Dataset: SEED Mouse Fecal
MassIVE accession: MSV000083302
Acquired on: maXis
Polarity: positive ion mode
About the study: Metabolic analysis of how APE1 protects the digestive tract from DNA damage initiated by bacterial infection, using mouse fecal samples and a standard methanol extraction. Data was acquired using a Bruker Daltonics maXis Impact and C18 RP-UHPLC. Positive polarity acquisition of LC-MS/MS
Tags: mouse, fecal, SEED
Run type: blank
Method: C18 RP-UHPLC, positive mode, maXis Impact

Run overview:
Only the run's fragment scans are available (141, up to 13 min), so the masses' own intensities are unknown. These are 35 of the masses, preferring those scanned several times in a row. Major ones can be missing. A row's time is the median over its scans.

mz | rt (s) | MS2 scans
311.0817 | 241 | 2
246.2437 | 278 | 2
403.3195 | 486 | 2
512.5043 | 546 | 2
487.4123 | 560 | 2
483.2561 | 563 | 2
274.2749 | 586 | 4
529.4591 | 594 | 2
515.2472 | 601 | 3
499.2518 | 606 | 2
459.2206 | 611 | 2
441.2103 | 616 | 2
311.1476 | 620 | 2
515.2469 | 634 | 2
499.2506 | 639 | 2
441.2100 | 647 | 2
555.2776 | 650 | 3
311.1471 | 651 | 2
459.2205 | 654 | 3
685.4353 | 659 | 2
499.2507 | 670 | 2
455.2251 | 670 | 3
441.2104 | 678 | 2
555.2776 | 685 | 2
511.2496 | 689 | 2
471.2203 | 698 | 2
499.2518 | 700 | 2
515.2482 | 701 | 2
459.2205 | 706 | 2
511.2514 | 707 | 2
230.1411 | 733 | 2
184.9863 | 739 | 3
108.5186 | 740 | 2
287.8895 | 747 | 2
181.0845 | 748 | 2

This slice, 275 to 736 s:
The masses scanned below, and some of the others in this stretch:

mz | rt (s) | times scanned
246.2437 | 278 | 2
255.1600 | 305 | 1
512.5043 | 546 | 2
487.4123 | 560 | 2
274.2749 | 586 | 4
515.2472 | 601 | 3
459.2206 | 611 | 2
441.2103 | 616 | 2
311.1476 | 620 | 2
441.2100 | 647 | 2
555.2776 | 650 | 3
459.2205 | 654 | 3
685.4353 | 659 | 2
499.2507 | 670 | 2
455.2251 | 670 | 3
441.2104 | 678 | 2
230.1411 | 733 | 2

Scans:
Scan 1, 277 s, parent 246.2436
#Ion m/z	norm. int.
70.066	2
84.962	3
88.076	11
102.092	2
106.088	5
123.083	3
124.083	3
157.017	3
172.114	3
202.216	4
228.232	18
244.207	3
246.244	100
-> Composition C14H32NO2+; not identified further. Confidence 1.00. Class: Fatty Acyls.
Peak assignments:
- 246.244 C14H32NO2+ precursor
- 228.232 C14H30NO+ loss of H2O
- 202.216 C12H28NO+ loss of C2H4O

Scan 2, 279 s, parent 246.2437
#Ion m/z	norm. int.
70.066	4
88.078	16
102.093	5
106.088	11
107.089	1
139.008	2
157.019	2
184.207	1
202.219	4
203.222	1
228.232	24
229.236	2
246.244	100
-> Composition C14H32NO2+; not identified further. Confidence 1.00.
Peak assignments:
- 246.244 C14H32NO2+ precursor
- 228.232 C14H30NO+ loss of H2O
- 202.219 C12H28NO+ loss of C2H4O
- 184.207 C12H26N+ loss of C2H6O2

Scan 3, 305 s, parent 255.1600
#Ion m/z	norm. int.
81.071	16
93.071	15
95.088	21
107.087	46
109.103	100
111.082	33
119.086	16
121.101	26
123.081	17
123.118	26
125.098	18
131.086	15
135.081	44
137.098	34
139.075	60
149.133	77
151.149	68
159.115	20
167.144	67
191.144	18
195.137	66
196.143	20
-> Composition C14H23O4+; not identified further. Confidence 1.00.
Peak assignments:
- 195.137 C12H19O2+ loss of C2H4O2
- 191.144 C13H19O+ loss of CH2O2 + H2O
- 167.144 C11H19O+ loss of C3H4O3
- 159.115 C12H15+
- 151.149 C11H19+ loss of C3H4O4
- 149.133 C11H17+ loss of C3H6O4
- 139.075 C8H11O2+ loss of C6H12O2
- 135.081 C9H11O+ loss of C5H12O3
- 131.086 C10H11+
- 125.098 C8H13O+ loss of C6H10O3
- 123.118 C9H15+ loss of C5H8O4
- 121.101 C9H13+ loss of C5H10O4
- 119.086 C9H11+ loss of C5H12O4
- 111.082 C7H11O+ loss of C7H12O3
- 109.103 C8H13+ loss of C6H10O4
- 107.087 C8H11+ loss of C6H12O4
- 93.071 C7H9+ loss of C7H14O4
- 81.071 C6H9+ loss of C8H14O4

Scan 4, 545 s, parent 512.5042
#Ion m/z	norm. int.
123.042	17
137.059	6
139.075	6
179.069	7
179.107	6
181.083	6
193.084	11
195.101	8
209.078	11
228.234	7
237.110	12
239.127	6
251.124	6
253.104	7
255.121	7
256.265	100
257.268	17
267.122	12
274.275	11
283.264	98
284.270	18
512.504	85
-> Composition C32H66NO3+; not identified further. Confidence 0.94.
Peak assignments:
- 512.504 C32H66NO3+ precursor
- 283.264 C18H35O2+
- 274.275 C16H36NO2+
- 256.265 C16H34NO+
- 228.234 C14H30NO+
- 139.075 C8H11O2+

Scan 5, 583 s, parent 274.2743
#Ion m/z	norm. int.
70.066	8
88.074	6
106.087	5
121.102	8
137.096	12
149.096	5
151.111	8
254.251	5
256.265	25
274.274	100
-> Composition C16H36NO2+; not identified further. Confidence 1.00. Class: Fatty Acyls.
Peak assignments:
- 274.274 C16H36NO2+ precursor
- 256.265 C16H34NO+ loss of H2O
- 121.102 C9H13+

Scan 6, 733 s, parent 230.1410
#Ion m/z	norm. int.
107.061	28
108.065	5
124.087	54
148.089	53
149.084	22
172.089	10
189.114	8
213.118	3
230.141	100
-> Composition C12H16N5+; not identified further. Confidence 1.00. Class: Diazines.
Peak assignments:
- 230.141 C12H16N5+ precursor
- 189.114 C10H13N4+ loss of C2H3N
- 148.089 C8H10N3+ loss of C4H6N2
- 124.087 C6H10N3+ loss of C6H6N2
- 107.061 C6H7N2+ loss of C6H9N3

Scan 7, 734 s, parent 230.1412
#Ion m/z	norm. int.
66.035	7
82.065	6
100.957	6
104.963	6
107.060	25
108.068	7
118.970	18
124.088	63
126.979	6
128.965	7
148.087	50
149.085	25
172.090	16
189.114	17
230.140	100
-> Composition C12H16N5+; not identified further. Confidence 1.00. Class: Diazines.
Peak assignments:
- 230.140 C12H16N5+ precursor
- 189.114 C10H13N4+ loss of C2H3N
- 148.087 C8H10N3+ loss of C4H6N2
- 124.088 C6H10N3+ loss of C6H6N2
- 107.060 C6H7N2+ loss of C6H9N3
- 82.065 C5H8N+ loss of C7H8N4
- 66.035 C4H4N+ loss of C8H12N4

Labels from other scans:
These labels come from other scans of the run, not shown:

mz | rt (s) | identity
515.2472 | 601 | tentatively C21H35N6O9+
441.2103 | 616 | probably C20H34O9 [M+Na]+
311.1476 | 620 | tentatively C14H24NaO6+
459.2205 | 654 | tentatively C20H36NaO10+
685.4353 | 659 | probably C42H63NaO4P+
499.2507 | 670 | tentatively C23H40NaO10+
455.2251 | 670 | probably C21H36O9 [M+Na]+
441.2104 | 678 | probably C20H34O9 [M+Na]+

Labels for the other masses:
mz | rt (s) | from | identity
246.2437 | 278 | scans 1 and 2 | C14H32NO2+
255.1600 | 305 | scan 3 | C14H23O4+
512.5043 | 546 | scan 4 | C32H66NO3+
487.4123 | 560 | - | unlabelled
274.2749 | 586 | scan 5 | C16H36NO2+
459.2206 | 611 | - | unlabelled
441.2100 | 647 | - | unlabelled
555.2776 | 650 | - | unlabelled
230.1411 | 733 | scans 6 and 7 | C12H16N5+